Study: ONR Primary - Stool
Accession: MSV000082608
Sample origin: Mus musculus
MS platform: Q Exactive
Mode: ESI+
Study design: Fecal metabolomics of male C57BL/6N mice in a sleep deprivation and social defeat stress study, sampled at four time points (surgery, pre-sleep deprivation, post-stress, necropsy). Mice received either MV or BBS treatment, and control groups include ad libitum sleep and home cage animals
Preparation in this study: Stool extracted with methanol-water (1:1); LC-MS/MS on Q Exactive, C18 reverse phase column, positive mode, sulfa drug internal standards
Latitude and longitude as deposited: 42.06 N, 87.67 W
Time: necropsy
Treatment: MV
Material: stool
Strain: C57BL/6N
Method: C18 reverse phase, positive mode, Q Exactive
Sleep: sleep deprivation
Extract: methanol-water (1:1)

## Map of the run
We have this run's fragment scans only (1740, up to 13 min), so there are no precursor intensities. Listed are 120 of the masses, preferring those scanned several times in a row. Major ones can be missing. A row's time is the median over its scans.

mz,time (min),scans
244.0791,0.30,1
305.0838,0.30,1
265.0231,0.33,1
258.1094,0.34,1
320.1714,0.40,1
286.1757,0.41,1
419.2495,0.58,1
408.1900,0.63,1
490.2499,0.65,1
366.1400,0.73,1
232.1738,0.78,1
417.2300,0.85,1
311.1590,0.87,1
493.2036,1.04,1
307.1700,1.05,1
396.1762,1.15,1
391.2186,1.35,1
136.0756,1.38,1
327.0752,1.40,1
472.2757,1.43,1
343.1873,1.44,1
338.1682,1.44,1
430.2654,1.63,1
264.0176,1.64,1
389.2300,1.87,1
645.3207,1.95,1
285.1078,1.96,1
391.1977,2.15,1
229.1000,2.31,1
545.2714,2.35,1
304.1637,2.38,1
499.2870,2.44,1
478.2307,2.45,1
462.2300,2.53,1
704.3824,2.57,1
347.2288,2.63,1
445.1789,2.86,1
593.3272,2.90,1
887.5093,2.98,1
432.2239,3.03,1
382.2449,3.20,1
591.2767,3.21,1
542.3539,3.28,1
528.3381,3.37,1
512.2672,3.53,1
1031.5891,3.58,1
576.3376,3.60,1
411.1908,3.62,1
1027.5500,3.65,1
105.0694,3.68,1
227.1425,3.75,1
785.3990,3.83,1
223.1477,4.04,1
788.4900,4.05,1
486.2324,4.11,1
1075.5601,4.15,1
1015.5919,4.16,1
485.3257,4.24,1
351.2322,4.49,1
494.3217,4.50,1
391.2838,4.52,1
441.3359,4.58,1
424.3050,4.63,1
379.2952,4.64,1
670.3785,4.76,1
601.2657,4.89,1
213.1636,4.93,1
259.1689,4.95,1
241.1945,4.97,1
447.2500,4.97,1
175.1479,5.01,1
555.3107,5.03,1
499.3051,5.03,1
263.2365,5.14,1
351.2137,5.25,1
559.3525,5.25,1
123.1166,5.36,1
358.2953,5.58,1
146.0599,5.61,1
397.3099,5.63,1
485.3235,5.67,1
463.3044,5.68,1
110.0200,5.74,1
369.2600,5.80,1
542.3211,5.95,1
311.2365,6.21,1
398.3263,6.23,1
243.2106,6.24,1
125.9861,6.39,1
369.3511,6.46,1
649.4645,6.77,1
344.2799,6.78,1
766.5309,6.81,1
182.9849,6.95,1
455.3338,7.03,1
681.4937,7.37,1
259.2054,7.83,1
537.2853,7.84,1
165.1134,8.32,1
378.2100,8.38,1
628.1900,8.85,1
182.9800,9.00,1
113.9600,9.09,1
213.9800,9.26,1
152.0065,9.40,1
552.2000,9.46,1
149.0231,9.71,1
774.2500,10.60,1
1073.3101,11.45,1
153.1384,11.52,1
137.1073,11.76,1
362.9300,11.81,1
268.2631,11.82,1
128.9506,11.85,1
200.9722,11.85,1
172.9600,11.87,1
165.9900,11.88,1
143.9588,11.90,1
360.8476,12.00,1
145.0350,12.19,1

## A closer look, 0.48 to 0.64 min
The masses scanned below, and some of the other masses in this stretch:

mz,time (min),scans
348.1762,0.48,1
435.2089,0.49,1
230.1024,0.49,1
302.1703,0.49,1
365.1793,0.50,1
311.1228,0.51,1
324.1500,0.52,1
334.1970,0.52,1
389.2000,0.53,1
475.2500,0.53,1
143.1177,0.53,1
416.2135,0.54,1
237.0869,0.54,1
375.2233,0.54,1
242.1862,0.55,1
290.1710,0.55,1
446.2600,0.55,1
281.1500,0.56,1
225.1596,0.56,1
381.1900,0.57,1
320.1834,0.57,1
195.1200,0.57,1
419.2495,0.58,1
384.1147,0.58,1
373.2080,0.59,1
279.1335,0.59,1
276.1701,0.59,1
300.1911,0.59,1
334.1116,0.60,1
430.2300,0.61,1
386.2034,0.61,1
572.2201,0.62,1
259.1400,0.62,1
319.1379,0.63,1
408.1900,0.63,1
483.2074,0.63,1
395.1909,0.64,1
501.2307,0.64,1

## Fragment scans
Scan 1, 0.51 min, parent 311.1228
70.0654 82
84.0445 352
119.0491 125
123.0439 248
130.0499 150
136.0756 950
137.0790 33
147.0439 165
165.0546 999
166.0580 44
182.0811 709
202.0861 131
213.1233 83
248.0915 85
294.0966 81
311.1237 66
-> Glutamyltyrosine, C14H18N2O6, [M+H]+, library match (level 2). SMILES NC(CCC(O)=NC(Cc1ccc(O)cc1)C(=O)O)C(=O)O. Class: Organic acids and derivatives / Carboxylic acids and derivatives.
Peak formulas, by exact mass: 311.1237 precursor; 294.0966 C14H16NO6+ loss of NH3; 248.0915 C13H14NO4+ loss of CH5NO2; 202.0861 C12H12NO2+ loss of C2H7NO4; 182.0811 C9H12NO3+ loss of C5H7NO3; 165.0546 C9H9O3+ loss of C5H10N2O3; 147.0439 C9H7O2+ loss of C5H12N2O4; 136.0756 C8H10NO+ tyrosine immonium; 130.0499 C5H8NO3+ loss of C9H11NO3; 123.0439 C7H7O2+ loss of C7H12N2O4; 119.0491 C8H7O+ loss of C6H12N2O5; 84.0445 C4H6NO+

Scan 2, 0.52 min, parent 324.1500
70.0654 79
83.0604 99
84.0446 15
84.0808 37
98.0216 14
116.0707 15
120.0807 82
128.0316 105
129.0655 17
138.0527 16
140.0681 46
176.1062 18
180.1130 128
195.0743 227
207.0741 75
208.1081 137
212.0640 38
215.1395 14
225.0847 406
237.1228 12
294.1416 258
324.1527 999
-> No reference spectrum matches. No confident formula. Low-mass fragments fit 120.0807 C8H10N+, 84.0808 C5H10N+, 83.0604 C4H7N2+, 70.0654 C4H8N+. Often a marker: 120.0807 (phenylalanine immonium), 70.0654 (proline immonium); isomers are possible.

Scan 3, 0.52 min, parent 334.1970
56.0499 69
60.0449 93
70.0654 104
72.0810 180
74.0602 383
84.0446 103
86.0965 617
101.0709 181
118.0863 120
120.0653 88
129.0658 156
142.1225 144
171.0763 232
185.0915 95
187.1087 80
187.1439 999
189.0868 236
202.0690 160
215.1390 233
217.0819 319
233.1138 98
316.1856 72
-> [M+H]+ of C14H27N3O6; a weak lead is Leu-Thr-Thr, CC(C)CC(N)C(=O)NC(C(=O)NC(C(=O)O)C(C)O)C(C)O or something close to it.
Peak formulas, by exact mass: 316.1856 C14H26N3O5+ loss of H2O; 233.1138 C9H17N2O5+ loss of C5H11NO; 217.0819 C8H13N2O5+ loss of C6H15NO; 215.1390 C10H19N2O3+ loss of C4H9NO3; 189.0868 C7H13N2O4+ loss of C7H15NO2; 187.1439 C9H19N2O2+ loss of C5H9NO4; 185.0915 C8H13N2O3+ loss of C6H15NO3; 171.0763 C7H11N2O3+ loss of C7H17NO3; 142.1225 C8H16NO+ loss of C6H12N2O5; 129.0658 C5H9N2O2+; 120.0653 C4H10NO3+; 118.0863 C5H12NO2+; 101.0709 C4H9N2O+; 86.0965 C5H12N+; 84.0446 C4H6NO+; 74.0602 C3H8NO+; 72.0810 C4H10N+; 70.0654 C4H8N+; 60.0449 C2H6NO+; 56.0499 C3H6N+
Candidates for C14H27N3O6 [M+H]+, with the chance of each: Leu-Thr-Thr, CC(C)CC(N)C(=O)NC(C(=O)NC(C(=O)O)C(C)O)C(C)O (0.28); Ile-Thr-Thr, CCC(C)C(N)C(=O)NC(C(=O)NC(C(=O)O)C(C)O)C(C)O (0.08); something else (0.64)

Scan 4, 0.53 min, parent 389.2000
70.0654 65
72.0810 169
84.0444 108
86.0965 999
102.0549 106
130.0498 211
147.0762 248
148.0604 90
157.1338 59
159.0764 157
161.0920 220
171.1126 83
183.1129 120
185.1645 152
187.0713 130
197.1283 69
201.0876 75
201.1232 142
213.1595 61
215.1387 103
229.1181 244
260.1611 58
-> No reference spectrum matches. Formula candidates: C14H30N4NaO7+, score 0.13. Low-mass fragments fit 171.1126 C8H15N2O2+, 161.0920 C6H13N2O3+, 159.0764 C6H11N2O3+, 157.1338 C8H17N2O+, 148.0604 C5H10NO4+, 147.0762 C5H11N2O3+, 130.0498 C5H8NO3+, 102.0549 C4H8NO2+, 86.0965 C5H12N+, 84.0444 C4H6NO+, 72.0810 C4H10N+, 70.0654 C4H8N+. Often a marker: 86.0965 (leucine or isoleucine immonium); isomers are possible.

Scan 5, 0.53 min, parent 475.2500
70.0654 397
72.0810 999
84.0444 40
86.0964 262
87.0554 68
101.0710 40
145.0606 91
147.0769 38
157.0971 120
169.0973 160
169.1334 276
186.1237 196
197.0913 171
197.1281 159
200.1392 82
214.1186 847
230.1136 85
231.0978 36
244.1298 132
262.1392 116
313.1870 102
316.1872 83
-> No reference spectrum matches. Formula candidates: C19H35N6O8+, score 0.15. Low-mass fragments fit 169.1334 C9H17N2O+, 169.0973 C8H13N2O2+, 157.0971 C7H13N2O2+, 145.0606 C5H9N2O3+, 87.0554 C3H7N2O+, 86.0964 C5H12N+, 72.0810 C4H10N+, 70.0654 C4H8N+. Often a marker: 86.0964 (leucine or isoleucine immonium), 70.0654 (proline immonium); isomers are possible.

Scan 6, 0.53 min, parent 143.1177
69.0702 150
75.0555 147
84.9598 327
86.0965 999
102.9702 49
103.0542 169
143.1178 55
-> Ion formula C7H15N2O+; adduct and structure open. Likely class: Carboxylic acids and derivatives. May be an in-source fragment.
Peak formulas, by exact mass: 143.1178 precursor; 86.0965 C5H12N+ loss of C2H3NO; 75.0555 C2H7N2O+ loss of C5H8; 69.0702 C5H9+ loss of C2H6N2O

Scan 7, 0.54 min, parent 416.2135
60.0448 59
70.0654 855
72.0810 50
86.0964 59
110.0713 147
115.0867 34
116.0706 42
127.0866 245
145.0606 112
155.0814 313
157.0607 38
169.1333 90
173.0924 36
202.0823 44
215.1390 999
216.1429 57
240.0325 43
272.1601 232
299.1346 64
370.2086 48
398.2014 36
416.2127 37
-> Likely formula C17H29N5O7 ([M+H]+, ion C17H30N5O7+). Likely class: Polypeptides.
Peak formulas, by exact mass: 416.2127 precursor; 370.2086 C16H28N5O5+ loss of CH2O2; 299.1346 C12H19N4O5+ loss of C5H11NO2; 272.1601 C12H22N3O4+ loss of C5H8N2O3; 215.1390 C10H19N2O3+; 202.0823 C7H12N3O4+; 169.1333 C9H17N2O+; 155.0814 C7H11N2O2+; 145.0606 C5H9N2O3+; 127.0866 C6H11N2O+; 116.0706 C5H10NO2+; 110.0713 C5H8N3+; 86.0964 C5H12N+; 72.0810 C4H10N+; 70.0654 C4H8N+; 60.0448 C2H6NO+
Candidates for C17H29N5O7 [M+H]+, with the chance of each: CC(C)C(NC(=O)C1CCCN1C(=O)CNC(=O)CNC(=O)C(N)CO)C(=O)O (in silico) (0.17); CC(C)C(NC(=O)C1CCCN1C(=O)CNC(=O)C(CO)NC(=O)CN)C(=O)O (in silico) (0.05); something else (0.78)

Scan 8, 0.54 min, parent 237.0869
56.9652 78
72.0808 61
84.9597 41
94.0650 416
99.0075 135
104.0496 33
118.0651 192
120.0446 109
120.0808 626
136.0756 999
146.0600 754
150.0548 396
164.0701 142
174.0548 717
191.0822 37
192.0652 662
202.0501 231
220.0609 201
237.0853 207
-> Putatively Formylkynurenine (C11H12N2O4, [M+H]+): NC(CC(=O)c1ccccc1NC=O)C(=O)O. Belongs to Organic oxygen compounds > Organooxygen compounds.
Peak formulas, by exact mass: 237.0853 precursor; 220.0609 C11H10NO4+ loss of NH3; 202.0501 C11H8NO3+ loss of H2O + NH3; 192.0652 C10H10NO3+ loss of CH3NO; 191.0822 C10H11N2O2+ loss of CH2O2; 174.0548 C10H8NO2+ loss of CH5NO2; 164.0701 C9H10NO2+ loss of C2H3NO2; 150.0548 C8H8NO2+ loss of C3H5NO2; 146.0600 C9H8NO+ loss of C2H5NO3; 136.0756 C8H10NO+ loss of C3H3NO3; 120.0446 C7H6NO+ loss of C4H7NO3; 118.0651 C8H8N+ loss of C3H5NO4; 104.0496 C7H6N+ loss of C4H7NO4; 99.0075 C4H3O3+ loss of C7H10N2O; 94.0650 C6H8N+ loss of C5H5NO4

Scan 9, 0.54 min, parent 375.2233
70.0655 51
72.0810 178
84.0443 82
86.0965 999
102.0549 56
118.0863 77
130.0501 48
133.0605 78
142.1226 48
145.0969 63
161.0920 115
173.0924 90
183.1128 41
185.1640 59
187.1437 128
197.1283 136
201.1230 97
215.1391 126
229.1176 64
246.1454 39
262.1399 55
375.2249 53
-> Likely formula C16H30N4O6 ([M+H]+, ion C16H31N4O6+).
Peak formulas, by exact mass: 375.2249 precursor; 262.1399 C10H20N3O5+ loss of C6H11NO; 229.1176 C10H17N2O4+ loss of C6H14N2O2; 215.1391 C10H19N2O3+ loss of C6H12N2O3; 201.1230 C9H17N2O3+ loss of C7H14N2O3; 197.1283 C10H17N2O2+ loss of C6H14N2O4; 187.1437 C9H19N2O2+ loss of C7H12N2O4; 185.1640 C10H21N2O+ loss of C6H10N2O5; 183.1128 C9H15N2O2+ loss of C7H16N2O4; 173.0924 C7H13N2O3+; 161.0920 C6H13N2O3+; 145.0969 C6H13N2O2+; 142.1226 C8H16NO+; 133.0605 C4H9N2O3+; 130.0501 C5H8NO3+; 118.0863 C5H12NO2+; 102.0549 C4H8NO2+; 86.0965 C5H12N+; 84.0443 C4H6NO+; 72.0810 C4H10N+; 70.0655 C4H8N+
Candidates for C16H30N4O6 [M+H]+, with the chance of each: CCC(C)C(NC(=O)C(N)C(N)C(=O)NC(C(=O)O)C(C)CC)C(=O)O (0.07); CC(C)CC(N)C(=O)NC(C(=O)NC(C)C(=O)NC(C)C(=O)O)C(C)O (in silico) (0.04); CCC(C)C(N)C(=O)NC(C(=O)NC(C)C(=O)NC(C)C(=O)O)C(C)O (in silico) (0.04); CCC(C)C(N)C(=O)NC(CCO)C(=O)NC(C)C(=O)NC(C)C(=O)O (in silico) (0.04); CCC(C)C(NC(=O)C(N)C(C)O)C(=O)NC(C)C(=O)NC(C)C(=O)O (in silico) (0.03); something else (0.78)

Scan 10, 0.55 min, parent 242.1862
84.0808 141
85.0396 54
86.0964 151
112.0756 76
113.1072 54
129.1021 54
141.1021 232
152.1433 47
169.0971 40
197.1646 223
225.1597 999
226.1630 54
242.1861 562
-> Likely formula C12H23N3O2 ([M+H]+, ion C12H24N3O2+).
Peak formulas, by exact mass: 242.1861 precursor; 225.1597 C12H21N2O2+ loss of NH3; 197.1646 C11H21N2O+ loss of CH3NO; 169.0971 C8H13N2O2+ loss of C4H11N; 152.1433 C10H18N+ loss of C2H6N2O2; 141.1021 C7H13N2O+ loss of C5H11NO; 129.1021 C6H13N2O+ loss of C6H11NO; 113.1072 C6H13N2+ loss of C6H11NO2; 112.0756 C6H10NO+ loss of C6H14N2O; 86.0964 C5H12N+ loss of C7H12N2O2; 85.0396 C3H5N2O+ loss of C9H19NO; 84.0808 C5H10N+ loss of C7H14N2O2
Candidates for C12H23N3O2 [M+H]+, with the chance of each: 3-(4-aminobutyl)-6-(2-methylpropyl)piperazine-2,5-dione, CC(C)CC1NC(=O)C(CCCCN)NC1=O (0.40); 3-(4-aminobutyl)-6-[(2S)-butan-2-yl]piperazine-2,5-dione, CCC(C)C1NC(=O)C(CCCCN)NC1=O (in silico) (0.10); something else (0.50)

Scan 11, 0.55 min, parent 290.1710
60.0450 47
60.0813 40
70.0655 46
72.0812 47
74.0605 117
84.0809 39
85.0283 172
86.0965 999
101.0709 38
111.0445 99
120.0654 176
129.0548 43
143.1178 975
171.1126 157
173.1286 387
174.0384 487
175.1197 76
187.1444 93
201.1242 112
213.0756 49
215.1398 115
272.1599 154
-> Likely formula C12H23N3O5 ([M+H]+, ion C12H24N3O5+). Likely class: Carboxylic acids and derivatives.
Peak formulas, by exact mass: 272.1599 C12H22N3O4+ loss of H2O; 215.1398 C10H19N2O3+ loss of C2H5NO2; 201.1242 C9H17N2O3+ loss of C3H7NO2; 187.1444 C9H19N2O2+ loss of C3H5NO3; 173.1286 C8H17N2O2+ loss of C4H7NO3; 171.1126 C8H15N2O2+ loss of C4H9NO3; 143.1178 C7H15N2O+ loss of C5H9NO4; 129.0548 C6H9O3+ loss of C6H15N3O2; 120.0654 C4H10NO3+ loss of C8H14N2O2; 111.0445 C6H7O2+ loss of C6H17N3O3; 86.0965 C5H12N+; 85.0283 C4H5O2+; 74.0605 C3H8NO+; 72.0812 C4H10N+; 70.0655 C4H8N+; 60.0450 C2H6NO+
Candidates for C12H23N3O5 [M+H]+, with the chance of each: Leu-Ser-Ala, CC(C)CC(N)C(=O)NC(CO)C(=O)NC(C)C(=O)O (0.08); Ser-Leu-Ala, CC(C)CC(NC(=O)C(N)CO)C(=O)NC(C)C(=O)O (0.07); Gly-Leu-Thr, CC(C)CC(NC(=O)CN)C(=O)NC(C(=O)O)C(C)O (0.06); something else (0.79)

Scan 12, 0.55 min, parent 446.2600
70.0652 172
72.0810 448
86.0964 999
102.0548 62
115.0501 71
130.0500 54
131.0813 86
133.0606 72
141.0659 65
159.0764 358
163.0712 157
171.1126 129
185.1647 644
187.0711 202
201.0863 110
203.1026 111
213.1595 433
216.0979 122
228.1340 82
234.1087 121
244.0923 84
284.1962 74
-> Likely formula C19H35N5O7 ([M+H]+, ion C19H36N5O7+). Likely class: Polypeptides.
Peak formulas, by exact mass: 284.1962 C14H26N3O3+ loss of C5H10N2O4; 244.0923 C9H14N3O5+; 234.1087 C8H16N3O5+; 228.1340 C10H18N3O3+; 216.0979 C8H14N3O4+; 213.1595 C11H21N2O2+; 203.1026 C8H15N2O4+; 201.0863 C8H13N2O4+; 187.0711 C7H11N2O4+; 185.1647 C10H21N2O+; 171.1126 C8H15N2O2+; 163.0712 C5H11N2O4+; 159.0764 C6H11N2O3+; 141.0659 C6H9N2O2+; 133.0606 C4H9N2O3+; 131.0813 C5H11N2O2+; 130.0500 C5H8NO3+; 115.0501 C4H7N2O2+; 102.0548 C4H8NO2+; 86.0964 C5H12N+; 72.0810 C4H10N+; 70.0652 C4H8N+

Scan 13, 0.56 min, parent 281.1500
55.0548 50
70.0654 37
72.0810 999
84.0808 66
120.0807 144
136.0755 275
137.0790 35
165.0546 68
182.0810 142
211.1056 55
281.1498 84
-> Tentative: Val-Tyr (C14H20N2O4, [M+H]+), CC(C)C(N)C(=O)NC(Cc1ccc(O)cc1)C(=O)O, or a close isomer. Belongs to Organic acids and derivatives > Carboxylic acids and derivatives.
Peak formulas, by exact mass: 281.1498 precursor; 182.0810 C9H12NO3+ loss of C5H9NO; 165.0546 C9H9O3+ loss of C5H12N2O; 136.0755 C8H10NO+ loss of C6H11NO3; 72.0810 C4H10N+; 55.0548 C4H7+

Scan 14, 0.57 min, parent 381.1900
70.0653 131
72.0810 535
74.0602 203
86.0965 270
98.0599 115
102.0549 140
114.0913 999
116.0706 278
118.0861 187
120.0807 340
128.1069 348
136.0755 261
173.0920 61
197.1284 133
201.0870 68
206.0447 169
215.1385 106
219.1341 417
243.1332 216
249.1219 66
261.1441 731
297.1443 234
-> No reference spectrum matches. No confident formula. Low-mass fragments fit 173.0920 C7H13N2O3+, 136.0755 C8H10NO+, 128.1069 C7H14NO+, 120.0807 C8H10N+, 118.0861 C5H12NO2+, 116.0706 C5H10NO2+, 114.0913 C6H12NO+, 102.0549 C4H8NO2+, 98.0599 C5H8NO+, 86.0965 C5H12N+, 74.0602 C3H8NO+, 72.0810 C4H10N+, 70.0653 C4H8N+. Often a marker: 136.0755 (tyrosine immonium), 120.0807 (phenylalanine immonium), 86.0965 (leucine or isoleucine immonium); isomers are possible.

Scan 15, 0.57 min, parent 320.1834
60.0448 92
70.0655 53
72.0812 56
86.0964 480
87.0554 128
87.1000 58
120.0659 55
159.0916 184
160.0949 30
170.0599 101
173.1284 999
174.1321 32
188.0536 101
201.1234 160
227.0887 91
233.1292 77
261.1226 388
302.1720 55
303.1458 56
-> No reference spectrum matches. No confident formula. Low-mass fragments fit 173.1284 C8H17N2O2+, 159.0916 C10H11N2+, 120.0659 C4H10NO3+, 87.0554 C3H7N2O+, 86.0964 C5H12N+, 72.0812 C4H10N+, 70.0655 C4H8N+, 60.0448 C2H6NO+. Often a marker: 159.0916 (tryptophan immonium), 86.0964 (leucine or isoleucine immonium); isomers are possible.

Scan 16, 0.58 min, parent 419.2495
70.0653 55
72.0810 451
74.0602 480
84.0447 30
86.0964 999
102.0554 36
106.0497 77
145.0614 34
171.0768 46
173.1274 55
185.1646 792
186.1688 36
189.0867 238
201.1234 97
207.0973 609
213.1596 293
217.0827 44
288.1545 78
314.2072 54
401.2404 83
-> Likely formula C18H34N4O7 ([M+H]+, ion C18H35N4O7+). Likely class: Polypeptides.
Peak formulas, by exact mass: 401.2404 C18H33N4O6+ loss of H2O; 314.2072 C15H28N3O4+ loss of C3H7NO3; 288.1545 C12H22N3O5+ loss of C6H13NO2; 213.1596 C11H21N2O2+; 207.0973 C7H15N2O5+; 201.1234 C9H17N2O3+; 189.0867 C7H13N2O4+; 185.1646 C10H21N2O+; 173.1274 C8H17N2O2+; 171.0768 C7H11N2O3+; 106.0497 C3H8NO3+; 86.0964 C5H12N+; 74.0602 C3H8NO+; 72.0810 C4H10N+; 70.0653 C4H8N+

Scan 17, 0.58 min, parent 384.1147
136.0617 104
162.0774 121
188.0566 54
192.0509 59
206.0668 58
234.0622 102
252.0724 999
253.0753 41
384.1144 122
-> Neutral formula C14H17N5O8 ([M+H]+); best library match S-N6-succinyladenosine, SMILES O=C(O)CC(Nc1ncnc2c1ncn2C1OC(CO)C(O)C1O)C(=O)O. Belongs to Purine nucleosides.
Peak formulas, by exact mass: 384.1144 precursor; 252.0724 C9H10N5O4+ loss of C5H8O4; 234.0622 C9H8N5O3+ loss of C5H10O5; 206.0668 C8H8N5O2+ loss of C6H10O6; 188.0566 C8H6N5O+ loss of C6H12O7; 162.0774 C7H8N5+; 136.0617 C5H6N5+ protonated adenine

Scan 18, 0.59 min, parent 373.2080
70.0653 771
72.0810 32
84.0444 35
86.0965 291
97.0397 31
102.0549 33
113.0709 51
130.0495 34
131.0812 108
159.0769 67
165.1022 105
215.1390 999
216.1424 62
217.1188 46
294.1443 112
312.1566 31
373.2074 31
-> Likely formula C16H28N4O6 ([M+H]+, ion C16H29N4O6+). Likely class: Polypeptides.
Peak formulas, by exact mass: 373.2074 precursor; 294.1443 C14H20N3O4+; 217.1188 C9H17N2O4+ loss of C7H12N2O2; 215.1390 C10H19N2O3+ loss of C6H10N2O3; 165.1022 C9H13N2O+; 159.0769 C6H11N2O3+; 131.0812 C5H11N2O2+; 113.0709 C5H9N2O+; 86.0965 C5H12N+; 70.0653 C4H8N+
Candidates for C16H28N4O6 [M+H]+, with the chance of each: CC(NC(=O)C(N)CO)C(=O)N1CCCC1C(=O)NC(C(=O)O)C(C)C (in silico) (0.06); CC(N)C(=O)NC(CO)C(=O)N1CCCC1C(=O)NC(C(=O)O)C(C)C (in silico) (0.06); something else (0.88)

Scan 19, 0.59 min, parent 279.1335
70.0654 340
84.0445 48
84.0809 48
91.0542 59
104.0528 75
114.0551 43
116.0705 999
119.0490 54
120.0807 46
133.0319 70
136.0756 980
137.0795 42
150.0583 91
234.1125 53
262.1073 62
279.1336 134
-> Ion formula C14H19N2O4+; adduct and structure open. Likely class: Carboxylic acids and derivatives. May be an in-source fragment.
Peak formulas, by exact mass: 279.1336 precursor; 262.1073 C14H16NO4+ loss of NH3; 234.1125 C13H16NO3+ loss of CH3NO; 136.0756 C8H10NO+ loss of C6H9NO3; 120.0807 C8H10N+ loss of C6H9NO4; 119.0490 C8H7O+ loss of C6H12N2O3; 116.0705 C5H10NO2+ loss of C9H9NO2; 114.0551 C5H8NO2+ loss of C9H11NO2; 91.0542 C7H7+ loss of C7H12N2O4; 84.0809 C5H10N+ loss of C9H9NO4; 84.0445 C4H6NO+ loss of C10H13NO3; 70.0654 C4H8N+

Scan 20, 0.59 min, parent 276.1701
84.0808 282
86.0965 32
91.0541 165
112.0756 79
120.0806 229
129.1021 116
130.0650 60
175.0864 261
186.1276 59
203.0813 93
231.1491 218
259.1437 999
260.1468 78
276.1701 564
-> Ion formula C15H22N3O2+; adduct and structure open. Likely class: Carboxylic acids and derivatives.
Peak formulas, by exact mass: 276.1701 precursor; 259.1437 C15H19N2O2+ loss of NH3; 231.1491 C14H19N2O+ loss of CH3NO; 203.0813 C11H11N2O2+ loss of C4H11N; 186.1276 C13H16N+ loss of C2H6N2O2; 175.0864 C10H11N2O+ loss of C5H11NO; 130.0650 C9H8N+ loss of C6H14N2O2; 129.1021 C6H13N2O+ loss of C9H9NO; 120.0806 C8H10N+ loss of C7H12N2O2; 112.0756 C6H10NO+ loss of C9H12N2O; 91.0541 C7H7+ loss of C8H15N3O2; 84.0808 C5H10N+ loss of C10H12N2O2
Candidates for C15H21N3O2 [M+H]+, with the chance of each: 3-(4-aminobutyl)-6-benzylpiperazine-2,5-dione, NCCCCC1NC(=O)C(Cc2ccccc2)NC1=O (0.41); something else (0.59)

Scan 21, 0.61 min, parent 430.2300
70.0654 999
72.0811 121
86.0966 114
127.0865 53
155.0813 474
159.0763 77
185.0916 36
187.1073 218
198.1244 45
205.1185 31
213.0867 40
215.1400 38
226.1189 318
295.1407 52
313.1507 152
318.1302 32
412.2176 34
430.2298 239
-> Likely formula C18H31N5O7 ([M+H]+, ion C18H32N5O7+). Likely class: Polypeptides.
Peak formulas, by exact mass: 430.2298 precursor; 313.1507 C13H21N4O5+ loss of C5H11NO2; 295.1407 C13H19N4O4+ loss of C5H13NO3; 226.1189 C10H16N3O3+; 213.0867 C9H13N2O4+; 198.1244 C9H16N3O2+; 187.1073 C8H15N2O3+; 159.0763 C6H11N2O3+; 155.0813 C7H11N2O2+; 127.0865 C6H11N2O+; 86.0966 C5H12N+; 72.0811 C4H10N+; 70.0654 C4H8N+

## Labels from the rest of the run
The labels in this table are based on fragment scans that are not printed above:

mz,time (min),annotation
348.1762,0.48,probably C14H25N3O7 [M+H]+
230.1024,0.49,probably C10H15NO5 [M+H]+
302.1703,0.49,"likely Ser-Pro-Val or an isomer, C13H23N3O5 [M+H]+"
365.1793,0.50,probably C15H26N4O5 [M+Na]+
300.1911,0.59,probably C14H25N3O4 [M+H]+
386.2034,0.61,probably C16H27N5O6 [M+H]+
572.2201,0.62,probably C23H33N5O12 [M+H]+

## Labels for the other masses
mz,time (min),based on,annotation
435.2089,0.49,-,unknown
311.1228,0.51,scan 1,"putatively Glutamyltyrosine, C14H18N2O6 [M+H]+"
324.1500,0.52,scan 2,unknown
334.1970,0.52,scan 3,"tentatively Leu-Thr-Thr or an isomer, C14H27N3O6 [M+H]+"
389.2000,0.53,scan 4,unknown
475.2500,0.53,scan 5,unknown
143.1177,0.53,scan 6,C7H15N2O+
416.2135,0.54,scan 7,probably C17H29N5O7 [M+H]+
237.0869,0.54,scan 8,"putatively Formylkynurenine, C11H12N2O4 [M+H]+"
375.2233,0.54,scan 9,probably C16H30N4O6 [M+H]+
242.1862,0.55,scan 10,probably C12H23N3O2 [M+H]+
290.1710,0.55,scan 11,probably C12H23N3O5 [M+H]+
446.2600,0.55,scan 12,probably C19H35N5O7 [M+H]+
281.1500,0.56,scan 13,"tentatively Val-Tyr or an isomer, C14H20N2O4 [M+H]+"
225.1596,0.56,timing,probably [M+H-NH3]+ of the molecule that gives 242.1862 (C12H23N3O2)
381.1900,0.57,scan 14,unknown
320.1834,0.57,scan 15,unknown
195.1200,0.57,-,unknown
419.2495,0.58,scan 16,probably C18H34N4O7 [M+H]+
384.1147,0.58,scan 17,"putatively S-N6-succinyladenosine, C14H17N5O8 [M+H]+"
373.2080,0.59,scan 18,probably C16H28N4O6 [M+H]+
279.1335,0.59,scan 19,C14H19N2O4+
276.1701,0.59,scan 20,C15H22N3O2+
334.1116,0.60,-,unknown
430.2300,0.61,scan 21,probably C18H31N5O7 [M+H]+
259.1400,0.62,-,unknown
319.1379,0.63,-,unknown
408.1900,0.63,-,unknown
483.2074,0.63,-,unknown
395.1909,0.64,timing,probably [M+Na]+ of the molecule that gives 373.2080 (C16H28N4O6)
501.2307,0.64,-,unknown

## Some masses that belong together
- At 0.55 min, 2 masses probably come from one molecule, C12H23N3O2: 242.1862 [M+H]+ and 225.1596 [M+H-NH3]+.
- At 0.59 min, 2 masses probably come from one molecule, C16H28N4O6: 373.2080 [M+H]+ and 395.1909 [M+Na]+.